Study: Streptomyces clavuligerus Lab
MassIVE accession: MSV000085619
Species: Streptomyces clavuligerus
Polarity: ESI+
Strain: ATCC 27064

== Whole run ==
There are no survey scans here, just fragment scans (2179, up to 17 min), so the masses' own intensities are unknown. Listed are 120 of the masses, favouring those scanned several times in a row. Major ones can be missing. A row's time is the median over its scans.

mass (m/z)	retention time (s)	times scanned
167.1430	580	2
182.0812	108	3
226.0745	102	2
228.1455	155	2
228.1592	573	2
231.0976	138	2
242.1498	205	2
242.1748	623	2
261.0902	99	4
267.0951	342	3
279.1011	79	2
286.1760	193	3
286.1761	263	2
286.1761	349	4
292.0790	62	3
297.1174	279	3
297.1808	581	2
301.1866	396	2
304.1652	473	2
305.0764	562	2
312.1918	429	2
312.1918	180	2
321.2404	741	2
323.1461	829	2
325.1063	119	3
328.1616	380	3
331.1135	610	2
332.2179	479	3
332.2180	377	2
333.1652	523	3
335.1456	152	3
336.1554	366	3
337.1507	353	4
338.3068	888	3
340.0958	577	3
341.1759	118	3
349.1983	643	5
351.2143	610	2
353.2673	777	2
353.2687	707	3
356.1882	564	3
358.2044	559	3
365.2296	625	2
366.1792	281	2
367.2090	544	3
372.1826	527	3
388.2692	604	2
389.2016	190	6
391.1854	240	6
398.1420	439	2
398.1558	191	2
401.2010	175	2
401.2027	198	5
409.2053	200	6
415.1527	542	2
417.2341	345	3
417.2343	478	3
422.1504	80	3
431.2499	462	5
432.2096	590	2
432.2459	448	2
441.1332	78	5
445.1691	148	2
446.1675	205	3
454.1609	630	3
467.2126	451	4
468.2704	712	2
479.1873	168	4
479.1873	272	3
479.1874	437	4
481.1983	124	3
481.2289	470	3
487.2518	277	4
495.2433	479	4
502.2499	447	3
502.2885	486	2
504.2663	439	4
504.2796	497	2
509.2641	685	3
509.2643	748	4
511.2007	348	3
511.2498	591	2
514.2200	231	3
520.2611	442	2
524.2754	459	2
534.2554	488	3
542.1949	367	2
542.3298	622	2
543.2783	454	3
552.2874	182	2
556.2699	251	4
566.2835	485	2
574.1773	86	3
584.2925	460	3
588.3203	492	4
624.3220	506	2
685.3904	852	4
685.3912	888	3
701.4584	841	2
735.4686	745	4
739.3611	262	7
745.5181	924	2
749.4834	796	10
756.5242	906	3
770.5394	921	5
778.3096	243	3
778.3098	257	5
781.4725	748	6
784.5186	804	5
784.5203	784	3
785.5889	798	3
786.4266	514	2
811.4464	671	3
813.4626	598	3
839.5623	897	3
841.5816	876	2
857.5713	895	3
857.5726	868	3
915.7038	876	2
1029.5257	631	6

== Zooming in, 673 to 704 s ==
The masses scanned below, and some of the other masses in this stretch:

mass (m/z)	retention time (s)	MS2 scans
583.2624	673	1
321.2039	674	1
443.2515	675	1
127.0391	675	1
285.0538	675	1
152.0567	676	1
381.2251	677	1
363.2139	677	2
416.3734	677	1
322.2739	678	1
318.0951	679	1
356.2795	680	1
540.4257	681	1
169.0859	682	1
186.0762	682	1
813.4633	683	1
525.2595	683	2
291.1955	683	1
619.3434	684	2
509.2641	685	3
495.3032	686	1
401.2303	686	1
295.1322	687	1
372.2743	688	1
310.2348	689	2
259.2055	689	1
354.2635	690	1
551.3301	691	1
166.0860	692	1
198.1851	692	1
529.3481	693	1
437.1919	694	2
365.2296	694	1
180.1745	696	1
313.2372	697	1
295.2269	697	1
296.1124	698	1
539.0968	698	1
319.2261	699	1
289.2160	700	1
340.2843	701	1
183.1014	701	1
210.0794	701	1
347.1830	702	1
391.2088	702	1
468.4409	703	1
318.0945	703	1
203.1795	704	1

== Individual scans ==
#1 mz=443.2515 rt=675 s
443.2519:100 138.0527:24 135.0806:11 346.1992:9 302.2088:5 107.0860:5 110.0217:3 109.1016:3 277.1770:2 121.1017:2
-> Fragments with one fitting formula: 135.0806 C9H11O+, 121.1017 C9H13+, 109.1016 C8H13+, 107.0860 C8H11+.

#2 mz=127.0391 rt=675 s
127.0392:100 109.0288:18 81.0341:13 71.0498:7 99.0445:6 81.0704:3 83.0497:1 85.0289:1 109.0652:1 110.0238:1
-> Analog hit: 3,4-dihydroxyphenylglycol | OCC(O)c1ccc(O)c(O)c1 | [M+H-H2O]+ | delta -26.0157 | -C2H2. That gives C6H7O3+. The scaffold is a hypothesis.
Peak assignments:
- 71.0498 = C4H7O+
- 81.0341 = C5H5O+
- 83.0497 = C5H7O+
- 85.0289 = C4H5O2+
- 99.0445 = C5H7O2+
- 109.0288 = C6H5O2+
- 127.0392 = C6H7O3+ precursor

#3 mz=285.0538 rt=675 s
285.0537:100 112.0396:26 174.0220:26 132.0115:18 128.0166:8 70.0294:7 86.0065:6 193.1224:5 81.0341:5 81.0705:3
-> Formula candidates: C11H13N2O5S+, score 0.65. If right, neutral C11H12N2O5S, [M+H]+. If C11H13N2O5S+: fragment formulas: 174.0220 C6H8NO3S+, 132.0115 C4H6NO2S+, 128.0166 C5H6NOS+, 112.0396 C5H6NO2+, 86.0065 C3H4NS+, 81.0705 C6H9+, 81.0341 C5H5O+, 70.0294 C3H4NO+.

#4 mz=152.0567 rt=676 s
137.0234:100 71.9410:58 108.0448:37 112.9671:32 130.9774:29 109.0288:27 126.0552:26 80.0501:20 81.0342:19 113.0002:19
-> Ion formula probably C5H6N5O+. This spectrum alone may not be enough to confirm it. Some main peaks are unassigned, so the spectrum may be mixed.

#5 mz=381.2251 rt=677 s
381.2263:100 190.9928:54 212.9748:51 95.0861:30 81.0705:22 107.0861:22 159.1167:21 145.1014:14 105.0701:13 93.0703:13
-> Fragments with one fitting formula: 159.1167 C12H15+, 145.1014 C11H13+, 107.0861 C8H11+, 105.0701 C8H9+, 95.0861 C7H11+, 93.0703 C7H9+, 81.0705 C6H9+.

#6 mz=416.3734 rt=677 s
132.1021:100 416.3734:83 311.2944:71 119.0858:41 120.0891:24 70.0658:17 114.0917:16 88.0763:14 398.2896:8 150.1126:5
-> Tentatively CCCCCCCCCCCCCCCCCC(=O)OCCN(CCO)CCO or a related isomer (C24H49NO4, [M+H]+). (p = 0.60).
Peak assignments:
- 70.0658 = C4H8N+
- 88.0763 = C4H10NO+
- 114.0917 = C6H12NO+
- 119.0858 = C9H11+
- 132.1021 = C6H14NO2+
- 150.1126 = C6H16NO3+
- 311.2944 = C20H39O2+
- 416.3734 = C24H50NO4+ precursor

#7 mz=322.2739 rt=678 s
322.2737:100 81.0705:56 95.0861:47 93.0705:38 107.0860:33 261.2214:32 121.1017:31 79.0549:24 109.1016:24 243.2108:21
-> Tentatively the lipid NAE 18:3 (C20H35NO2, [M+H]+). (p = 0.57).
Peak assignments:
- 79.0549 = C6H7+
- 81.0705 = C6H9+
- 93.0705 = C7H9+
- 95.0861 = C7H11+
- 107.0860 = C8H11+
- 109.1016 = C8H13+
- 121.1017 = C9H13+
- 243.2108 = C18H27+
- 261.2214 = C18H29O+
- 322.2737 = C20H36NO2+ precursor

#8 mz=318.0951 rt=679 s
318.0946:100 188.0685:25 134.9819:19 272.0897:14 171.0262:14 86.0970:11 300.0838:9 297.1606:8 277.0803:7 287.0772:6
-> C14H17NNaO6+; most likely C14H17NO6 as [M+Na]+. No structure assigned. This scan alone may not settle the call. (p = 0.72).
Peak assignments:
- 86.0970 = C5H12N+
- 171.0262 = C5H8NaO5+
- 188.0685 = C9H11NNaO2+
- 272.0897 = C13H15NNaO4+
- 287.0772 = C13H14NNaO5+•
- 318.0946 = C14H17NNaO6+ precursor
Possible structures for C14H17NO6 [M+Na]+ (probability):
- CC(C)OC(=O)c1cc(C(=O)OC(C)C)cc([N+](=O)[O-])c1: 0.11
- O=C(O)CCC(C(=O)O)N1C(=O)C2C3CCC(C3)C2C1=O: 0.04
- something else: 0.85

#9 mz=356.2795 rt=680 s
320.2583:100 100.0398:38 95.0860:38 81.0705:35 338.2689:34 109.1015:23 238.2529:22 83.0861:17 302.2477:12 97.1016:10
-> C20H38NO4+; most likely C20H37NO4 as [M+H]+. No structure assigned. (p = 0.85).
Peak assignments:
- 81.0705 = C6H9+
- 83.0861 = C6H11+
- 95.0860 = C7H11+
- 97.1016 = C7H13+
- 100.0398 = C4H6NO2+
- 109.1015 = C8H13+
- 238.2529 = C16H32N+
- 302.2477 = C20H32NO+
- 320.2583 = C20H34NO2+
- 338.2689 = C20H36NO3+

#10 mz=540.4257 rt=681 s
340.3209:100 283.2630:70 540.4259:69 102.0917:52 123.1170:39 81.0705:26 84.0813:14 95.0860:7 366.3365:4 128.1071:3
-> The ion is C31H58NO6+. (p = 0.99).
Peak assignments:
- 81.0705 = C6H9+
- 84.0813 = C5H10N+
- 95.0860 = C7H11+
- 102.0917 = C5H12NO+
- 123.1170 = C9H15+
- 283.2630 = C18H35O2+
- 340.3209 = C21H42NO2+
- 540.4259 = C31H58NO6+ precursor

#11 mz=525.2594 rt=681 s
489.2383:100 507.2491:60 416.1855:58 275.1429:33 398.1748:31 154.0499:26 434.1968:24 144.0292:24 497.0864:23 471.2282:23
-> Ion formula probably C29H37N2O7+. (p = 0.80).
Peak assignments:
- 144.0292 = C5H6NO4+
- 154.0499 = C7H8NO3+
- 275.1429 = C20H19O+
- 398.1748 = C26H24NO3+
- 416.1855 = C26H26NO4+
- 434.1968 = C26H28NO5+
- 471.2282 = C29H31N2O4+
- 489.2383 = C29H33N2O5+
- 507.2491 = C29H35N2O6+

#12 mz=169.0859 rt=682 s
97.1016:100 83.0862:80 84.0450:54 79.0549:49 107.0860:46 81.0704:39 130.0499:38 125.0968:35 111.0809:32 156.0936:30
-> Mass differences fit CO2 to 125.0968, C3H2O3 to 83.0862. Fragments with one fitting formula: 125.0968 C8H13O+, 111.0809 C7H11O+, 107.0860 C8H11+, 97.1016 C7H13+, 83.0862 C6H11+, 81.0704 C6H9+, 79.0549 C6H7+.

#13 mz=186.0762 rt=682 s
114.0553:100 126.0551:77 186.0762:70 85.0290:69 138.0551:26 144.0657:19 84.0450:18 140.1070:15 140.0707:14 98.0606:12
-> The ion is C8H12NO4+. (p = 1.00).
Peak assignments:
- 84.0450 = C4H6NO+
- 85.0290 = C4H5O2+
- 98.0606 = C5H8NO+
- 114.0553 = C5H8NO2+
- 126.0551 = C6H8NO2+
- 138.0551 = C7H8NO2+
- 140.0707 = C7H10NO2+
- 144.0657 = C6H10NO3+
- 186.0762 = C8H12NO4+ precursor

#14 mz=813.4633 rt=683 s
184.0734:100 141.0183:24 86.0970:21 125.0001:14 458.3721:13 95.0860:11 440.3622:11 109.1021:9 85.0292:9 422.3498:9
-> Fragments with one fitting formula: 141.0183 C6H5O4+, 95.0860 C7H11+, 86.0970 C5H12N+.

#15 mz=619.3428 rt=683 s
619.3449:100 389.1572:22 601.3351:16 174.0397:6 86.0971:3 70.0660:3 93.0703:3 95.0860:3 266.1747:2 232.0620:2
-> Fragments with one fitting formula: 95.0860 C7H11+, 93.0703 C7H9+, 86.0971 C5H12N+. Commonly read as 86.0971 (leucine or isoleucine immonium), though other structures fit.

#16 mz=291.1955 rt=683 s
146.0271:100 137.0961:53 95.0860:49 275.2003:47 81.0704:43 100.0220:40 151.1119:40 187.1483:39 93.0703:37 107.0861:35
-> The ion is C18H27O3+. (p = 0.99).
Peak assignments:
- 81.0704 = C6H9+
- 93.0703 = C7H9+
- 95.0860 = C7H11+
- 107.0861 = C8H11+
- 137.0961 = C9H13O+
- 151.1119 = C10H15O+
- 187.1483 = C14H19+

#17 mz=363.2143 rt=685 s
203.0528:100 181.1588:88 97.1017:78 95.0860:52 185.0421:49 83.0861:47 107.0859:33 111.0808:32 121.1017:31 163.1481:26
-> Fragments with one fitting formula: 163.1481 C12H19+, 121.1017 C9H13+, 111.0808 C7H11O+, 107.0859 C8H11+, 97.1017 C7H13+, 95.0860 C7H11+, 83.0861 C6H11+.

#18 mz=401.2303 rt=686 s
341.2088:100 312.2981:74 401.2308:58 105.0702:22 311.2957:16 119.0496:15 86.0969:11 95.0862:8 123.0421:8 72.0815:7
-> Mass differences fit C2H4O2 to 341.2088. Fragments with one fitting formula: 105.0702 C8H9+, 95.0862 C7H11+, 86.0969 C5H12N+, 72.0815 C4H10N+.

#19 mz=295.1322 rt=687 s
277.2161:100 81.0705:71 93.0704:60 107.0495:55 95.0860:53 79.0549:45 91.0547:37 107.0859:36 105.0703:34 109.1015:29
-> Fragments with one fitting formula: 109.1015 C8H13+, 107.0859 C8H11+, 107.0495 C7H7O+, 105.0703 C8H9+, 95.0860 C7H11+, 93.0704 C7H9+, 91.0547 C7H7+, 81.0705 C6H9+, 79.0549 C6H7+. Commonly read as 91.0547 (benzyl or tropylium), though other structures fit.

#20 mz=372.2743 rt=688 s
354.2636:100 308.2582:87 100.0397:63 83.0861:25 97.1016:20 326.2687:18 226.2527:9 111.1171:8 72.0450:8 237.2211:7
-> C20H38NO5+; most likely C20H37NO5 as [M+H]+. No structure assigned. (p = 0.99).
Peak assignments:
- 72.0450 = C3H6NO+
- 83.0861 = C6H11+
- 97.1016 = C7H13+
- 100.0397 = C4H6NO2+
- 111.1171 = C8H15+
- 226.2527 = C15H32N+
- 237.2211 = C16H29O+
- 308.2582 = C19H34NO2+
- 326.2687 = C19H36NO3+
- 354.2636 = C20H36NO4+
Possible structures for C20H37NO5 [M+H]+ (probability):
- CCCCCCCCCCCCCCC(NC(=O)CCC(=O)O)C(=O)O (in silico): 0.18
- something else: 0.82

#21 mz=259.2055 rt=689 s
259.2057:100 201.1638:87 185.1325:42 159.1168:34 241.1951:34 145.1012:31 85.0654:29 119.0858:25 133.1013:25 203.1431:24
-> The ion is C18H27O+. (p = 1.00).
Peak assignments:
- 85.0654 = C5H9O+
- 119.0858 = C9H11+
- 133.1013 = C10H13+
- 145.1012 = C11H13+
- 159.1168 = C12H15+
- 185.1325 = C14H17+
- 201.1638 = C15H21+
- 203.1431 = C14H19O+
- 241.1951 = C18H25+
- 259.2057 = C18H27O+ precursor

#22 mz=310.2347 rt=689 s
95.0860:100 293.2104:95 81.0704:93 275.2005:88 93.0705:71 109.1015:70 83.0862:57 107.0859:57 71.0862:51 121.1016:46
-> Fragments with one fitting formula: 109.1015 C8H13+, 107.0859 C8H11+, 95.0860 C7H11+, 93.0705 C7H9+, 83.0862 C6H11+, 81.0704 C6H9+.

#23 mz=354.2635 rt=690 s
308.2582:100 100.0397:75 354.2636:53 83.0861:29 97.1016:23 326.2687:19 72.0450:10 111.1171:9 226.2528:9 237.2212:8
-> Elutes with scan 20, and the two masses fit one molecule, C20H37NO5, as [M+H]+ there and [M+H-H2O]+ here. That would make the ion C20H36NO4+.
Peak assignments:
- 72.0450 = C3H6NO+
- 83.0861 = C6H11+
- 97.1016 = C7H13+
- 100.0397 = C4H6NO2+
- 111.1171 = C8H15+
- 226.2528 = C15H32N+
- 237.2212 = C16H29O+
- 308.2582 = C19H34NO2+
- 326.2687 = C19H36NO3+
- 354.2636 = C20H36NO4+ precursor

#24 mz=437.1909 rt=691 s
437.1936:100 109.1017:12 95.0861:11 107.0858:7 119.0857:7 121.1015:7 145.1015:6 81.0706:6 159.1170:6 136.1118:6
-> Fragments with one fitting formula: 159.1170 C12H15+, 145.1015 C11H13+, 136.1118 C9H14N+, 121.1015 C9H13+, 119.0857 C9H11+, 109.1017 C8H13+, 107.0858 C8H11+, 95.0861 C7H11+.

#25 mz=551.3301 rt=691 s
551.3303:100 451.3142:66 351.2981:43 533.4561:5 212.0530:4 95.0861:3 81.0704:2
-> C27H48N2NaO8+; most likely C27H48N2O8 as [M+Na]+. No structure assigned. (p = 0.96).
Peak assignments:
- 212.0530 = C7H11NNaO5+
- 351.2981 = C19H40N2NaO2+
- 451.3142 = C23H44N2NaO5+
- 551.3303 = C27H48N2NaO8+ precursor

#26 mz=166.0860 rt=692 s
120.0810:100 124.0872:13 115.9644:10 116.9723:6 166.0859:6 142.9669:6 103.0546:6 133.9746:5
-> The ion is C9H12NO2+. (p = 1.00). Class: Carboxylic acids and derivatives.
Peak assignments:
- 103.0546 = C8H7+
- 120.0810 = C8H10N+
- 166.0859 = C9H12NO2+ precursor

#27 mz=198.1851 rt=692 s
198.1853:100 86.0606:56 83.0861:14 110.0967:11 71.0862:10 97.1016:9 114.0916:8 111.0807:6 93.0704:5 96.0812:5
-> C12H24NO+; most likely C12H23NO as [M+H]+. No structure assigned. (p = 0.99).
Peak assignments:
- 71.0862 = C5H11+
- 83.0861 = C6H11+
- 86.0606 = C4H8NO+
- 93.0704 = C7H9+
- 96.0812 = C6H10N+
- 97.1016 = C7H13+
- 110.0967 = C7H12N+
- 111.0807 = C7H11O+
- 114.0916 = C6H12NO+
- 198.1853 = C12H24NO+ precursor

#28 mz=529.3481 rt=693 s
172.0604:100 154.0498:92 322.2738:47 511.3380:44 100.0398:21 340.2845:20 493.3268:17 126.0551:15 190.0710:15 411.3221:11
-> Appears at about the same time as scan 25, and together they fit one molecule, C27H48N2O8, as [M+Na]+ there and [M+H]+ here. The ion is then C27H49N2O8+.
Peak assignments:
- 100.0398 = C4H6NO2+
- 126.0551 = C6H8NO2+
- 154.0498 = C7H8NO3+
- 172.0604 = C7H10NO4+
- 190.0710 = C7H12NO5+
- 322.2738 = C20H36NO2+
- 340.2845 = C20H38NO3+
- 411.3221 = C23H43N2O4+
- 493.3268 = C27H45N2O6+
- 511.3380 = C27H47N2O7+

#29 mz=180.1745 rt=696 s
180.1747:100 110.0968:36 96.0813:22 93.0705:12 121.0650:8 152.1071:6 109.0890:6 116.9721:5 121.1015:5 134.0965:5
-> Appears at about the same time as scan 27, and together they fit one molecule, C12H23NO, as [M+H]+ there and [M+H-H2O]+ here. The ion is then C12H22N+.
Peak assignments:
- 93.0705 = C7H9+
- 96.0813 = C6H10N+
- 110.0968 = C7H12N+
- 121.1015 = C9H13+
- 180.1747 = C12H22N+ precursor

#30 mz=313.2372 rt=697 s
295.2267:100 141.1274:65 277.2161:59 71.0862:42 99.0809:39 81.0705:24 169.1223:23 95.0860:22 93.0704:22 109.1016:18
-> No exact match. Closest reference: FA 18:2;O ([M+H]+ 297.2424), shifted by +15.9949 (+O). Formula C18H32O4, [M+H]+. Most simply an extra oxygen (hydroxylated or oxidized form), position undetermined. The scaffold is a hypothesis.
Peak assignments:
- 71.0862 = C5H11+
- 81.0705 = C6H9+
- 93.0704 = C7H9+
- 95.0860 = C7H11+
- 99.0809 = C6H11O+
- 109.1016 = C8H13+
- 169.1223 = C10H17O2+
- 277.2161 = C18H29O2+
- 295.2267 = C18H31O3+

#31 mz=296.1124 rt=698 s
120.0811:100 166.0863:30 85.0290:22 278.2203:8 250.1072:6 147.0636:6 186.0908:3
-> C14H18NO6+; most likely C14H17NO6 as [M+H]+. No structure assigned. (p = 0.96).
Peak assignments:
- 85.0290 = C4H5O2+
- 120.0811 = C8H10N+
- 166.0863 = C9H12NO2+
- 250.1072 = C13H16NO4+
Possible structures for C14H17NO6 [M+H]+ (probability):
- O=C(CCC(O)C(=O)O)NC(Cc1ccccc1)C(=O)O (in silico): 0.20
- 2-[[(1R)-1-carboxy-2-phenylethyl]amino]pentanedioic acid, O=C(O)CCC(NC(Cc1ccccc1)C(=O)O)C(=O)O: 0.03
- something else: 0.77

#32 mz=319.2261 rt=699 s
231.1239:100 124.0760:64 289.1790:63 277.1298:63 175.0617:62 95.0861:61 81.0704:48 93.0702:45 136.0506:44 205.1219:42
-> Fragments with one fitting formula: 95.0861 C7H11+, 93.0702 C7H9+, 81.0704 C6H9+.

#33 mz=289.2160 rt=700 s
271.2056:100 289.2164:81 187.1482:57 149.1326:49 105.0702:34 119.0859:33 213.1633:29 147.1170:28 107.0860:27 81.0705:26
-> The ion is C19H29O2+. (p = 1.00).
Peak assignments:
- 81.0705 = C6H9+
- 105.0702 = C8H9+
- 107.0860 = C8H11+
- 119.0859 = C9H11+
- 147.1170 = C11H15+
- 149.1326 = C11H17+
- 187.1482 = C14H19+
- 213.1633 = C16H21+
- 271.2056 = C19H27O+
- 289.2164 = C19H29O2+ precursor

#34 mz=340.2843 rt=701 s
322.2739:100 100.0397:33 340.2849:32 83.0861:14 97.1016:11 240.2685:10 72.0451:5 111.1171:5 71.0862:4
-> C20H38NO3+; most likely C20H37NO3 as [M+H]+. No structure assigned. (p = 0.89).
Peak assignments:
- 71.0862 = C5H11+
- 72.0451 = C3H6NO+
- 83.0861 = C6H11+
- 97.1016 = C7H13+
- 100.0397 = C4H6NO2+
- 111.1171 = C8H15+
- 240.2685 = C16H34N+
- 322.2739 = C20H36NO2+
- 340.2849 = C20H38NO3+ precursor
Possible structures for C20H37NO3 [M+H]+ (probability):
- CCCCCCC=CCCCCCCCCNC(=O)CCC(=O)O (in silico): 0.20
- something else: 0.80

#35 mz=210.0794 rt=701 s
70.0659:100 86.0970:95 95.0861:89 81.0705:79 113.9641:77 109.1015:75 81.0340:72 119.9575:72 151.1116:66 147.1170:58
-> Ion formula probably C7H16NO4S+. This spectrum alone may not be enough to confirm it.

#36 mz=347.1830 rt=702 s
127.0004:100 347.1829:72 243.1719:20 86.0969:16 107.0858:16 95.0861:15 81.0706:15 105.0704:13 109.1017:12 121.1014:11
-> Fragments with one fitting formula: 121.1014 C9H13+, 109.1017 C8H13+, 107.0858 C8H11+, 105.0704 C8H9+, 95.0861 C7H11+, 86.0969 C5H12N+. Commonly read as 86.0969 (leucine or isoleucine immonium), though other structures fit.

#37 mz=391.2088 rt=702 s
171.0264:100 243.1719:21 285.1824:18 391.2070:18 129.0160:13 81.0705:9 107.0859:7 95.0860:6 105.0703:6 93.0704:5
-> C20H32NaO6+; most likely C20H32O6 as [M+Na]+. No structure assigned. (p = 0.93). Class: Prenol lipids.
Peak assignments:
- 81.0705 = C6H9+
- 93.0704 = C7H9+
- 95.0860 = C7H11+
- 105.0703 = C8H9+
- 107.0859 = C8H11+
- 129.0160 = C3H6NaO4+
- 171.0264 = C5H8NaO5+
- 243.1719 = C15H24NaO+
- 285.1824 = C17H26NaO2+
- 391.2070 = C20H32NaO6+ precursor

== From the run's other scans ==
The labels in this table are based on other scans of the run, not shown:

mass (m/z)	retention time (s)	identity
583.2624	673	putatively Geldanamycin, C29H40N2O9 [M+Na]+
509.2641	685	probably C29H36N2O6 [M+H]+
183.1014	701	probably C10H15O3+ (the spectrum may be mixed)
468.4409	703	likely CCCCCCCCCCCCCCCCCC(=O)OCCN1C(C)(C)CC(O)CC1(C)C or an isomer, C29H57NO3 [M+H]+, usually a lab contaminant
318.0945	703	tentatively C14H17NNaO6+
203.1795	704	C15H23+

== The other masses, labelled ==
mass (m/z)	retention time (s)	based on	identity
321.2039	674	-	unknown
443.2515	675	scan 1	unknown
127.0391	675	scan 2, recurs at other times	C6H7O3+ (perhaps background, or a peak's tail)
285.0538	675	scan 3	unknown
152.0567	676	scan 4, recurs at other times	tentatively C5H6N5O+ (the spectrum may be mixed) (perhaps background, or a peak's tail)
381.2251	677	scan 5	unknown
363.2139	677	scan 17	unknown
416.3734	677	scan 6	tentatively CCCCCCCCCCCCCCCCCC(=O)OCCN(CCO)CCO or an isomer, C24H49NO4 [M+H]+, usually a lab contaminant
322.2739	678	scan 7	tentatively NAE 18:3, C20H35NO2 [M+H]+
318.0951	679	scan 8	probably C14H17NO6 [M+Na]+
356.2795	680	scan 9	probably C20H37NO4 [M+H]+
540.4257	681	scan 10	C31H58NO6+
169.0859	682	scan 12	unknown
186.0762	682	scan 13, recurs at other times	C8H12NO4+ (perhaps background, or a peak's tail)
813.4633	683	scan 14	unknown
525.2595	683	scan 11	tentatively C29H37N2O7+
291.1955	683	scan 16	C18H27O3+
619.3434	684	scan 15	unknown
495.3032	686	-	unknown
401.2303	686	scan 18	unknown
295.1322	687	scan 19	unknown
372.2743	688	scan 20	probably C20H37NO5 [M+H]+
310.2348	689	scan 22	unknown
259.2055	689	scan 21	C18H27O+
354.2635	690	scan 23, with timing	probably [M+H-H2O]+ of the molecule that gives 372.2743 (C20H37NO5)
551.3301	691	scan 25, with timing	probably [M+Na]+ of the molecule that gives 529.3481 (C27H48N2O8)
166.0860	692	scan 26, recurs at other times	C9H12NO2+ (perhaps background, or a peak's tail)
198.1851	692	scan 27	probably C12H23NO [M+H]+
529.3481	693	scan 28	probably C27H48N2O8 [M+H]+
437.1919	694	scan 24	unknown
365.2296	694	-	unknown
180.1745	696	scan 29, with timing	probably [M+H-H2O]+ of the molecule that gives 198.1851 (C12H23NO)
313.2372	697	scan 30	probably C18H32O4 [M+H]+
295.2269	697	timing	probably [M+H-H2O]+ of the molecule that gives 313.2372 (C18H32O4)
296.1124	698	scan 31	probably C14H17NO6 [M+H]+
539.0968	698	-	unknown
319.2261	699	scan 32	unknown
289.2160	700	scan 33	C19H29O2+
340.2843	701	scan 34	probably C20H37NO3 [M+H]+
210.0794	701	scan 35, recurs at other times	tentatively C7H16NO4S+ (perhaps background, or a peak's tail)
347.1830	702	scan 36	unknown
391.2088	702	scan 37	probably C20H32O6 [M+Na]+

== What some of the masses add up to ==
- At 688 s, 2 masses probably come from one molecule, C20H37NO5: 372.2743 [M+H]+ and 354.2635 [M+H-H2O]+.
- At 692 s, 2 masses probably come from one molecule, C12H23NO: 198.1851 [M+H]+ and 180.1745 [M+H-H2O]+.
- At 693 s, 2 masses probably come from one molecule, C27H48N2O8: 529.3481 [M+H]+ and 551.3301 [M+Na]+.
- At 697 s, 2 masses probably come from one molecule, C18H32O4: 313.2372 [M+H]+ and 295.2269 [M+H-H2O]+.